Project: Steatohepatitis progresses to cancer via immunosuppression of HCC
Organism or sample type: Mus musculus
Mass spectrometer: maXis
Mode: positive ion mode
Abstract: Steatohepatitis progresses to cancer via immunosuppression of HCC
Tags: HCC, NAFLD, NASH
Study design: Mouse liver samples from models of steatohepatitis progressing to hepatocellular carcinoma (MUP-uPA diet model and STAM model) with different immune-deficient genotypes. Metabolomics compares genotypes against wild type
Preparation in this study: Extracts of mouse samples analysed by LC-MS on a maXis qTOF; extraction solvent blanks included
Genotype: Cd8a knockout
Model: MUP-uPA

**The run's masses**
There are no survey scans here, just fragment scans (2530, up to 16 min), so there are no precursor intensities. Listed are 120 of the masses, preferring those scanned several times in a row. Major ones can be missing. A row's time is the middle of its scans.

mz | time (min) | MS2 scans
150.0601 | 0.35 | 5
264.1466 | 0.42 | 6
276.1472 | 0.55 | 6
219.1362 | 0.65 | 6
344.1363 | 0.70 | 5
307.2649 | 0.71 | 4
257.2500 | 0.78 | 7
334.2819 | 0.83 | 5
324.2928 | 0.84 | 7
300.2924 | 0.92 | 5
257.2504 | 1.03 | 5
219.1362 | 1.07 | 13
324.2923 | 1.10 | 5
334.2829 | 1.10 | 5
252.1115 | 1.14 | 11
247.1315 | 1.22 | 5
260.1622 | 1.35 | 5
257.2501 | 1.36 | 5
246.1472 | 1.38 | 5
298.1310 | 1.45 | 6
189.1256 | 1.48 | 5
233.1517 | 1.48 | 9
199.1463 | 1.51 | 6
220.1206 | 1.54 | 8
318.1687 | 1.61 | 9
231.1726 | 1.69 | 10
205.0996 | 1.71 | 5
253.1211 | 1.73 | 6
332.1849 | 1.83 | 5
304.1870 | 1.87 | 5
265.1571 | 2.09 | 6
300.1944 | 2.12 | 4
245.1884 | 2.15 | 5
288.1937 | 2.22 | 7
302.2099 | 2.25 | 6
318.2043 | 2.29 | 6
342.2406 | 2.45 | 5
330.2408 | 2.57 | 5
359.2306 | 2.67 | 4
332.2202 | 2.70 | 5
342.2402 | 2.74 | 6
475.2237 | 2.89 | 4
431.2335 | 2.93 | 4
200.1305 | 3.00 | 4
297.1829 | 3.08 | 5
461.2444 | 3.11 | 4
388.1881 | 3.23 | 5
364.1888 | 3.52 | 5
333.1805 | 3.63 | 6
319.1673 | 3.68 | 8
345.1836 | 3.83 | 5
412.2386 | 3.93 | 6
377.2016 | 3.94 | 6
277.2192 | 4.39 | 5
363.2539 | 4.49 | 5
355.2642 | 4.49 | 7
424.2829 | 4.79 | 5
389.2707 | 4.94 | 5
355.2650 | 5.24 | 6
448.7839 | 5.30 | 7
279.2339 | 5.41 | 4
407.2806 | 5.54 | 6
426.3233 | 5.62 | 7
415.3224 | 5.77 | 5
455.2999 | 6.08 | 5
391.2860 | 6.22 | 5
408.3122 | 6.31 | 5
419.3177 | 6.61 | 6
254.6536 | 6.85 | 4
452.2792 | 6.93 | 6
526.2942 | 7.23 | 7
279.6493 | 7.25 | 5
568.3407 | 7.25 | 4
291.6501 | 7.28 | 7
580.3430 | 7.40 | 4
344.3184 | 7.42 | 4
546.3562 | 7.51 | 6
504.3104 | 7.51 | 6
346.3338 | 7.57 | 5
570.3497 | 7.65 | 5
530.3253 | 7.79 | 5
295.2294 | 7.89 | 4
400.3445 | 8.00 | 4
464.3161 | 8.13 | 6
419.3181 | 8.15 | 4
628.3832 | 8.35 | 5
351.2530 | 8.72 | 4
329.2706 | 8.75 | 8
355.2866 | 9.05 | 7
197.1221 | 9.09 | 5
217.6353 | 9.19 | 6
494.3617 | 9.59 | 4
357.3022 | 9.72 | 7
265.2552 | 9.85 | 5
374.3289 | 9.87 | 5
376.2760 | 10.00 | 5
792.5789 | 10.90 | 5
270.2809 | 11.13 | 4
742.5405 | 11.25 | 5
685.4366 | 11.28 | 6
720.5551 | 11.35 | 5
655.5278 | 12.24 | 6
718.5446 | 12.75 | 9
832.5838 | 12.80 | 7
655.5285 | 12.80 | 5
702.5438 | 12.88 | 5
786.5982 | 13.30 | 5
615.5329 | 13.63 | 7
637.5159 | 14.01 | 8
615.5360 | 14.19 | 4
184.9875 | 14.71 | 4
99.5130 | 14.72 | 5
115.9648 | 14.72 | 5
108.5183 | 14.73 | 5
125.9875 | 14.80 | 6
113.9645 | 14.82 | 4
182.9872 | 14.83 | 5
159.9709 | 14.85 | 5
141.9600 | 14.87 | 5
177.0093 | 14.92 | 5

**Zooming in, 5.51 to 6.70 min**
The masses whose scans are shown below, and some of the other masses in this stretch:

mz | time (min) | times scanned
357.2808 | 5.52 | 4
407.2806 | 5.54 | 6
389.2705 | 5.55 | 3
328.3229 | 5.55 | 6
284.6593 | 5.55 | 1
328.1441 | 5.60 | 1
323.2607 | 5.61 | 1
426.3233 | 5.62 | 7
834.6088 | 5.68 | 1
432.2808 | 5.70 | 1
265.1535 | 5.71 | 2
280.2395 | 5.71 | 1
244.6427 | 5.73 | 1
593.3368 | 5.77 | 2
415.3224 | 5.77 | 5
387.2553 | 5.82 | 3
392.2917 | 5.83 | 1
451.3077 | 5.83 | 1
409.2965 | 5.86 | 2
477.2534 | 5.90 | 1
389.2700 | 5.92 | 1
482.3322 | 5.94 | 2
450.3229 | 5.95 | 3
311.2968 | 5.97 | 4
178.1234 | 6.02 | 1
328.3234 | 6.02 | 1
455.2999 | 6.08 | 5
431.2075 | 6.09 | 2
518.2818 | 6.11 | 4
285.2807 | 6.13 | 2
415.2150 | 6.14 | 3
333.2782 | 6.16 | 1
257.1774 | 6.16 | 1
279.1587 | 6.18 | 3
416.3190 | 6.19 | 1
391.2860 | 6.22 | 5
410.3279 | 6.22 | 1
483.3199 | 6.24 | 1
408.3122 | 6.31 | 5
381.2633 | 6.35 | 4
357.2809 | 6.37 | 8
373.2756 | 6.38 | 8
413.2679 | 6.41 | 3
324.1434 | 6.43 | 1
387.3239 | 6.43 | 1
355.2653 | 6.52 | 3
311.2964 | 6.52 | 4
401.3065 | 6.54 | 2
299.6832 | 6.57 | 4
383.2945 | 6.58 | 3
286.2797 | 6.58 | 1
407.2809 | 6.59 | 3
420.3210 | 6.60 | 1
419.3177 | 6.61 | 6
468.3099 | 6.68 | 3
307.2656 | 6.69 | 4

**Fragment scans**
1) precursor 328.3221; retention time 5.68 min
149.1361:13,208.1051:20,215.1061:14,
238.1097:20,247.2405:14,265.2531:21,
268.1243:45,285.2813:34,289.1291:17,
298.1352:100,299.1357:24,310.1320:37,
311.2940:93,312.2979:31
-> Best ion formula, uncertain: C20H42NO2+. Much of the strong signal is not assigned to this ion.

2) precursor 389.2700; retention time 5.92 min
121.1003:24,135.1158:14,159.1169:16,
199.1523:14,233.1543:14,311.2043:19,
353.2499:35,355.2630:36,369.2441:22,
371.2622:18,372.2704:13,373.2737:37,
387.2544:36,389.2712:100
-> Best ion formula, uncertain: C24H37O4+.

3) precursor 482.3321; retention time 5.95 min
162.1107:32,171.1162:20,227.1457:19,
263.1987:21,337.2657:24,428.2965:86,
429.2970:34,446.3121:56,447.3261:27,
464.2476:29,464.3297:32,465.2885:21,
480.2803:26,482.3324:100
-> [M+H]+ of C27H47NO4S; a weak lead is CSCCNC(=O)CCC(C)C1CCC2C3C(O)CC4CC(O)CCC4(C)C3CC(O)C12C or something close to it. Likely class: Steroids and steroid derivatives. This scan alone may not settle the call.
Peak formulas, by exact mass:
- 171.1162 C13H15+
- 446.3121 C27H44NO2S+
- 482.3324 C27H48NO4S+ precursor
Structure candidates for C27H47NO4S [M+H]+, most likely first:
- CSCCNC(=O)CCC(C)C1CCC2C3C(O)CC4CC(O)CCC4(C)C3CC(O)C12C (37%)
- CSCCNC(=O)CCC(C)C1CCC2C3C(O)C(O)C4CC(O)CCC4(C)C3CCC12C (11%)
- other (52%)

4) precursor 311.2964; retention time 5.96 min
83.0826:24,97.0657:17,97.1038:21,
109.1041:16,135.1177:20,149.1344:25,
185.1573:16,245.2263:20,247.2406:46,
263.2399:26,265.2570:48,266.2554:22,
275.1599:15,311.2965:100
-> Mass differences fit C2H6O to 265.2570. Formula: undetermined. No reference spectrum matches.

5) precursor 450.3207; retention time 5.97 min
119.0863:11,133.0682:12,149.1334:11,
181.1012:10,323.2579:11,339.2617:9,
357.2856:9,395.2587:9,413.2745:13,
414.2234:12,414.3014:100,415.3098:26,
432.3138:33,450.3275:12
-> C26H44NO5+; most likely C26H43NO5 as [M+H]+. No structure assigned.
Peak formulas, by exact mass:
- 119.0863 C9H11+
- 149.1334 C11H17+
- 181.1012 C14H13+
- 323.2579 C20H35O3+
- 414.3014 C26H40NO3+
- 432.3138 C26H42NO4+
- 450.3275 C26H44NO5+ precursor
Structure candidates for C26H43NO5 [M+H]+, most likely first:
- glycodeoxycholic acid, CC(CCC(=O)NCC(=O)O)C1CCC2C3CCC4CC(O)CCC4(C)C3CC(O)C12C (26%)
- Glycohyodeoxycholic acid, CC(CCC(=O)NCC(=O)O)C1CCC2C3CC(O)C4CC(O)CCC4(C)C3CCC12C (6%)
- CC(CCC(=O)NCC(=O)O)C1CCC2C3C(O)CC4C(O)CCCC4(C)C3CCC12C (4%)
- other (64%)

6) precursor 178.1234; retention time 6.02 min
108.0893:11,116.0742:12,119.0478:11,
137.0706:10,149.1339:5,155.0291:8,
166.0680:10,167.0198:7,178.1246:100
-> The ion is C11H16NO+. This scan alone may not settle the call.

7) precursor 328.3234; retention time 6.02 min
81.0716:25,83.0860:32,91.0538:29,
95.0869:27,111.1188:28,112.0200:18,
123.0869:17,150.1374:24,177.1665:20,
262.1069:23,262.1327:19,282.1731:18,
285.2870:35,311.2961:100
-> Best ion formula, uncertain: C20H42NO2+. Much of the strong signal is not assigned to this ion.

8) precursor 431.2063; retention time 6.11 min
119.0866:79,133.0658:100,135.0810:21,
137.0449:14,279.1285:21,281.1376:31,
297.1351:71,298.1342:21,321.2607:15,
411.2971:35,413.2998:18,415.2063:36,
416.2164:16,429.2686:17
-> Best ion formula, uncertain: C24H31O7+.
Peak formulas, by exact mass:
- 119.0866 C9H11+
- 133.0658 C9H9O+
- 135.0810 C9H11O+
- 137.0449 C4H9O5+
- 281.1376 C15H21O5+
- 297.1351 C15H21O6+

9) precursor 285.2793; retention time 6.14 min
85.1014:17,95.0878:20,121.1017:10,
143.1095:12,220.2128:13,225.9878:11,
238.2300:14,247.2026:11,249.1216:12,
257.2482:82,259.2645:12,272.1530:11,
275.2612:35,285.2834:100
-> [M+H]+ of C18H36O2; a weak lead is ethyl hexadecanoate, CCCCCCCCCCCCCCCC(=O)OCC or something close to it.

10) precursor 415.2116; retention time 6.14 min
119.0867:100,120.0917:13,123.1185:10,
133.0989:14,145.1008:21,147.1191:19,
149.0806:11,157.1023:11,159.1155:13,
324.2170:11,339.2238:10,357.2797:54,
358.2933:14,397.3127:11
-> Best ion formula, uncertain: C24H31O6+.
Peak formulas, by exact mass:
- 119.0867 C9H11+
- 123.1185 C9H15+
- 145.1008 C11H13+
- 147.1191 C11H15+
- 149.0806 C6H13O4+
- 157.1023 C12H13+
Structure candidates for C24H30O6 [M+H]+, most likely first:
- Dimethyldibenzylidene sorbitol, Cc1ccc(C2OC3COC(c4ccc(C)c(C)c4)OC3C(C(O)CO)O2)cc1C (14%)
- other (86%)

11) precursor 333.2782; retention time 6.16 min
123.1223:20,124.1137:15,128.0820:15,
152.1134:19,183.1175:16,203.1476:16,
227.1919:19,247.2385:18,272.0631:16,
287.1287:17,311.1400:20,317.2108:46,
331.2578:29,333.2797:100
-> Best ion formula, uncertain: C20H38NaO2+. Another ion of the same compound would help confirm this. Much of the strong signal is not assigned to this ion.

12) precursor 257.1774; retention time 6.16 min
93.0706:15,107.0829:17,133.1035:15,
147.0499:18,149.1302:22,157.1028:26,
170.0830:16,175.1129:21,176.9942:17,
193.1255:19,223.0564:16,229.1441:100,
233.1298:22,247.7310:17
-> Best ion formula, uncertain: C14H25O4+. This scan alone may not settle the call.

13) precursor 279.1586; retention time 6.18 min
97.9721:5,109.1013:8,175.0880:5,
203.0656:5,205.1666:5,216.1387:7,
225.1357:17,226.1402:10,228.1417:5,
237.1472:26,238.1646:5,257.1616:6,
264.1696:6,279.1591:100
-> Mass differences fit C2H2O to 237.1472. Formula: undetermined. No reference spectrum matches.

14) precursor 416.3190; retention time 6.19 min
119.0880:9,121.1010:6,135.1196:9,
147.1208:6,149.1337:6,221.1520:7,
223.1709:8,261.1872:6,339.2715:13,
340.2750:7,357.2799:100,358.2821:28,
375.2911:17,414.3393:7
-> Best ion formula, uncertain: C26H42NO3+. Likely class: Steroids and steroid derivatives. This scan alone may not settle the call.
Peak formulas, by exact mass:
- 119.0880 C9H11+
- 121.1010 C9H13+
- 149.1337 C11H17+
- 223.1709 C14H23O2+
- 261.1872 C17H25O2+
- 339.2715 C24H35O+
- 357.2799 C24H37O2+
- 375.2911 C24H39O3+

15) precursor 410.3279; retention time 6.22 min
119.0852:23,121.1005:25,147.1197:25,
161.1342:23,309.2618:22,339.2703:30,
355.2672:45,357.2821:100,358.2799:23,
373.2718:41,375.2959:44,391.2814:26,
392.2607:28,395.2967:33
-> The ion is C24H44NO4+.

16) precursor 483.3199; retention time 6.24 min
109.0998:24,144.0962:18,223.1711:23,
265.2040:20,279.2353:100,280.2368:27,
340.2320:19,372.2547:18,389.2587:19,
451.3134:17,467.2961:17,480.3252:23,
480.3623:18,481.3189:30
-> Formula: undetermined. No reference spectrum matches.

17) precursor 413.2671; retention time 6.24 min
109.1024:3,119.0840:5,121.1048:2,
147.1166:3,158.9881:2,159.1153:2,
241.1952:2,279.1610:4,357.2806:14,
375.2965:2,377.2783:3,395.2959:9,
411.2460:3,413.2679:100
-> Best ion formula, uncertain: C24H38NaO4+.

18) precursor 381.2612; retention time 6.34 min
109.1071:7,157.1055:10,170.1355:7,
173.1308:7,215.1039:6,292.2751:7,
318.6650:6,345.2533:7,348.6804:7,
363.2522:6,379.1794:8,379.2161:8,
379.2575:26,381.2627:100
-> Best ion formula, uncertain: C22H37O5+. This scan alone may not settle the call.

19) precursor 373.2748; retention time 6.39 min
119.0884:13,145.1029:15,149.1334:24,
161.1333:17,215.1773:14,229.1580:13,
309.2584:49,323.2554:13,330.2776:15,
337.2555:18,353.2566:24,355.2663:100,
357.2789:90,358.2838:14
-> The ion is C24H37O3+.

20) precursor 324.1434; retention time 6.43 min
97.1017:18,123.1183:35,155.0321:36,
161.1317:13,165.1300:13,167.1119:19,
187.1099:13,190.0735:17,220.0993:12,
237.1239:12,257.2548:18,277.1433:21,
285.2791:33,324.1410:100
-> Small ions: 165.1300 C11H17O+, 123.1183 C9H15+, 97.1017 C7H13+. Formula: undetermined. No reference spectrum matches.

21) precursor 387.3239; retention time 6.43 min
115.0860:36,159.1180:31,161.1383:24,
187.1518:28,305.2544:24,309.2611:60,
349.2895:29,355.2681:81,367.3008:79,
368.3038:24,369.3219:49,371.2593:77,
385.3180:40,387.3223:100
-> The ion is C21H43N2O4+. This scan alone may not settle the call. Much of the strong signal is not assigned to this ion.

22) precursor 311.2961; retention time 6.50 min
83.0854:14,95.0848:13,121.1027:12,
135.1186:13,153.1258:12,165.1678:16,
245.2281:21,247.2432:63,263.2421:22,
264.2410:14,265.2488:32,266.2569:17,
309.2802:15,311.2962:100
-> C20H39O2+; most likely C20H38O2 as [M+H]+. No structure assigned.

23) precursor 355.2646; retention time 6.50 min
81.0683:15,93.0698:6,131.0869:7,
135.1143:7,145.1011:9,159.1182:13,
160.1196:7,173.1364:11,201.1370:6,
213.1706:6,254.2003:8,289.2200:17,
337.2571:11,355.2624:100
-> Mass differences fit H2O to 337.2571. Small ions: 159.1182 C12H15+. Formula: undetermined. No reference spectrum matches.

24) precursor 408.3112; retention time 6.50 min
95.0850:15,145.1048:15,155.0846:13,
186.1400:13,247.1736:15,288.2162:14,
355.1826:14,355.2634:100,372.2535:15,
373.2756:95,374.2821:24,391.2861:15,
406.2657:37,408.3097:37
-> Best ion formula, uncertain: C24H42NO4+.
Peak formulas, by exact mass:
- 95.0850 C7H11+
- 155.0846 C12H11+
- 288.2162 C15H30NO4+
- 355.2634 C24H35O2+
- 373.2756 C24H37O3+
- 391.2861 C24H39O4+
- 408.3097 C24H42NO4+ precursor
Structure candidates for C24H38O4 [M+NH4]+, most likely first:
- 3a,7k-chenodeoxy-cholic-acid, CC(CCC(=O)O)C1CCC2C3C(=O)CC4CC(O)CCC4(C)C3CCC12C (10%)
- CC(CCC(=O)O)C1CCC2C3CC(=O)C4CC(O)CCC4(C)C3CCC12C (4%)
- 12-Ketolithocholic acid, CC(CCC(=O)O)C1CCC2C3CCC4CC(O)CCC4(C)C3CC(=O)C12C (3%)
- other (83%)

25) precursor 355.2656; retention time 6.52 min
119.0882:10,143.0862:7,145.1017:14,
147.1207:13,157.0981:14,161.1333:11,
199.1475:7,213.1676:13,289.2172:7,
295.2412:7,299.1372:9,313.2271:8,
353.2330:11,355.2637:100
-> Best ion formula, uncertain: C24H35O2+.

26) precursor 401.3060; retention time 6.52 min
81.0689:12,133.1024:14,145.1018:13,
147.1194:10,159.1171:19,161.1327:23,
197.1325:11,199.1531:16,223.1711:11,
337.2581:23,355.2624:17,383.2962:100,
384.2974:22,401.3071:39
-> [M+H-2H2O]+ of C26H44O5; a weak lead is CCOC(=O)CCC(C)C1CCC2C3C(O)C(O)C4CC(O)CCC4(C)C3CCC12C or something close to it. Likely class: Steroids and steroid derivatives.
Peak formulas, by exact mass:
- 81.0689 C6H9+
- 133.1024 C10H13+
- 145.1018 C11H13+
- 147.1194 C11H15+
- 159.1171 C12H15+
- 161.1327 C12H17+
- 197.1325 C15H17+
- 223.1711 C14H23O2+
- 337.2581 C24H33O+
- 355.2624 C24H35O2+
- 383.2962 C26H39O2+
- 401.3071 C26H41O3+ precursor
Structure candidates for C26H44O5 [M+H-2H2O]+, most likely first:
- CCOC(=O)CCC(C)C1CCC2C3C(O)C(O)C4CC(O)CCC4(C)C3CCC12C (40%)
- other (60%)

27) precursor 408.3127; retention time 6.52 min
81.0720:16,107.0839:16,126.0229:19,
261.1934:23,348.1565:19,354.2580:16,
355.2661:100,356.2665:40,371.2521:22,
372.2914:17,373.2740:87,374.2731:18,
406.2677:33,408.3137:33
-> The ion is C24H42NO4+.

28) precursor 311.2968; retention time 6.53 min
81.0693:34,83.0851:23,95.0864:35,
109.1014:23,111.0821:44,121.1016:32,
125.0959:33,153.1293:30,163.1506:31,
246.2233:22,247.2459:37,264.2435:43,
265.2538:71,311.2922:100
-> C20H39O2+; most likely C20H38O2 as [M+H]+. No structure assigned.
Peak formulas, by exact mass:
- 81.0693 C6H9+
- 83.0851 C6H11+
- 95.0864 C7H11+
- 109.1014 C8H13+
- 111.0821 C7H11O+
- 121.1016 C9H13+
- 125.0959 C8H13O+
- 153.1293 C10H17O+
- 163.1506 C12H19+
- 247.2459 C18H31+
- 265.2538 C18H33O+

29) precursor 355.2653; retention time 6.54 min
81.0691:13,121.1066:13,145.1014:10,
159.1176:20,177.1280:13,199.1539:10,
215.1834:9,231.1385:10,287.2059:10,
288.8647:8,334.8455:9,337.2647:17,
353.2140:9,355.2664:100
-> Best ion formula, uncertain: C24H35O2+.

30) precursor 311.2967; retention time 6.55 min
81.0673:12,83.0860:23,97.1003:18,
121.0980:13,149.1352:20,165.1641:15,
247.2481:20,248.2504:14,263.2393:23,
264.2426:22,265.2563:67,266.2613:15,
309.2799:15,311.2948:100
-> C20H39O2+; most likely C20H38O2 as [M+H]+. No structure assigned.

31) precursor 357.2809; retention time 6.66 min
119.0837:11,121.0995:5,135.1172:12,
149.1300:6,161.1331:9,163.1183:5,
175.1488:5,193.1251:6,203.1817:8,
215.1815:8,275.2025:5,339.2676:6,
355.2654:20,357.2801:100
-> Best ion formula, uncertain: C24H37O2+.
Peak formulas, by exact mass:
- 135.1172 C10H15+
- 161.1331 C12H17+
- 175.1488 C13H19+
- 193.1251 C12H17O2+
- 203.1817 C15H23+
- 215.1815 C16H23+
- 275.2025 C18H27O2+
- 339.2676 C24H35O+
- 357.2801 C24H37O2+ precursor

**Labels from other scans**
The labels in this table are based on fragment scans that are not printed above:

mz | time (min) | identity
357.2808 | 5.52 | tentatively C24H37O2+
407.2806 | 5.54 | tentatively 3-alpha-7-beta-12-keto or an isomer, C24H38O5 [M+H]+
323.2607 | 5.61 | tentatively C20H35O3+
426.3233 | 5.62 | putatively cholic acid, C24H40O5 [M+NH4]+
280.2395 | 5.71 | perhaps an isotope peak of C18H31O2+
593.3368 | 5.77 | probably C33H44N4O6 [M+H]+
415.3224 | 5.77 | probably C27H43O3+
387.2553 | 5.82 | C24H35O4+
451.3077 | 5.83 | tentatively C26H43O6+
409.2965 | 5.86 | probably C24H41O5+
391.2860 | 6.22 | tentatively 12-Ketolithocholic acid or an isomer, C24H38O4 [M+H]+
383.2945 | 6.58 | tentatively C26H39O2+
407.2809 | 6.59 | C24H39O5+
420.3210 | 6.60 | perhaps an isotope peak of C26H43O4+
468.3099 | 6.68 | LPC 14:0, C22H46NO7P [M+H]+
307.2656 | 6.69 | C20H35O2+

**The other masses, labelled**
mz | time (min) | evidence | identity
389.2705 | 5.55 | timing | probably [M+H-H2O]+ of the molecule that gives 407.2806 (tentatively 3-alpha-7-beta-12-keto or an isomer)
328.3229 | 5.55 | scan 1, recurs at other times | tentatively C20H42NO2+ (the spectrum may be mixed) (perhaps background, or a peak's tail)
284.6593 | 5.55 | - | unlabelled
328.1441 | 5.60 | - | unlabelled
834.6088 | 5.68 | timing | probably [2M+NH4]+ of the molecule that gives 426.3233 (putatively cholic acid)
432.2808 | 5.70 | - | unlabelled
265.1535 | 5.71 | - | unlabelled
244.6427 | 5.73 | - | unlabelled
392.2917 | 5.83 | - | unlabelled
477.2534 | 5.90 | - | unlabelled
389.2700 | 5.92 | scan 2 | tentatively C24H37O4+
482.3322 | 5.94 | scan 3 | tentatively CSCCNC(=O)CCC(C)C1CCC2C3C(O)CC4CC(O)CCC4(C)C3CC(O)C12C or an isomer, C27H47NO4S [M+H]+
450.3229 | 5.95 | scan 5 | probably C26H43NO5 [M+H]+
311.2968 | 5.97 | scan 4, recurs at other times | unlabelled (perhaps background, or a peak's tail)
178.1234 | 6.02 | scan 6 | probably C11H16NO+
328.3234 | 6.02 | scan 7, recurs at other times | tentatively C20H42NO2+ (the spectrum may be mixed) (perhaps background, or a peak's tail)
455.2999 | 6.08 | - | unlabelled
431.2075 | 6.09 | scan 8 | tentatively C24H31O7+
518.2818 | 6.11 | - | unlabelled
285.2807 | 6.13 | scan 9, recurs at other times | tentatively ethyl hexadecanoate or an isomer, C18H36O2 [M+H]+ (perhaps background, or a peak's tail)
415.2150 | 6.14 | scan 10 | tentatively C24H31O6+
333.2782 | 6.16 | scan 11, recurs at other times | tentatively C20H38NaO2+ (the spectrum may be mixed) (perhaps background, or a peak's tail)
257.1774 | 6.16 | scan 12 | tentatively C14H25O4+
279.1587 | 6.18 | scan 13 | unlabelled
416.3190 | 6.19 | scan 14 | tentatively C26H42NO3+
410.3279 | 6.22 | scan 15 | probably C24H44NO4+
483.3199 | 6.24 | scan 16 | unlabelled
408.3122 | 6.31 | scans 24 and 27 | tentatively C24H42NO4+
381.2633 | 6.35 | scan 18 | tentatively C22H37O5+
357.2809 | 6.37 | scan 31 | tentatively C24H37O2+
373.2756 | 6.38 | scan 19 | probably C24H37O3+
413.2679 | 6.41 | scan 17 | tentatively C24H38NaO4+
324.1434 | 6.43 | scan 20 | unlabelled
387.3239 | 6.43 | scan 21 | probably C21H43N2O4+ (the spectrum may be mixed)
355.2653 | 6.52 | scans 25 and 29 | tentatively C24H35O2+
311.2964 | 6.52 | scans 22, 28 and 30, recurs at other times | probably C20H38O2 [M+H]+ (perhaps background, or a peak's tail)
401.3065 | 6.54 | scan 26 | tentatively CCOC(=O)CCC(C)C1CCC2C3C(O)C(O)C4CC(O)CCC4(C)C3CCC12C or an isomer, C26H44O5 [M+H-2H2O]+
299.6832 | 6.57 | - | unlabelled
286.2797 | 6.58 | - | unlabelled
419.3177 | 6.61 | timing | probably [M+H-H2O]+ of the molecule that gives 401.3065 (C26H44O5)

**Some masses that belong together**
- At 5.54 min, 2 masses probably come from one molecule, tentatively 3-alpha-7-beta-12-keto or an isomer (C24H38O5): 407.2806 [M+H]+ and 389.2705 [M+H-H2O]+.
- At 5.62 min, 2 masses probably come from one molecule, putatively cholic acid (C24H40O5): 426.3233 [M+NH4]+ and 834.6088 [2M+NH4]+.
- At 6.54 min, 2 masses probably come from one molecule, tentatively CCOC(=O)CCC(C)C1CCC2C3C(O)C(O)C4CC(O)CCC4(C)C3CCC12C or an isomer (C26H44O5): 401.3065 [M+H-2H2O]+ and 419.3177 [M+H-H2O]+.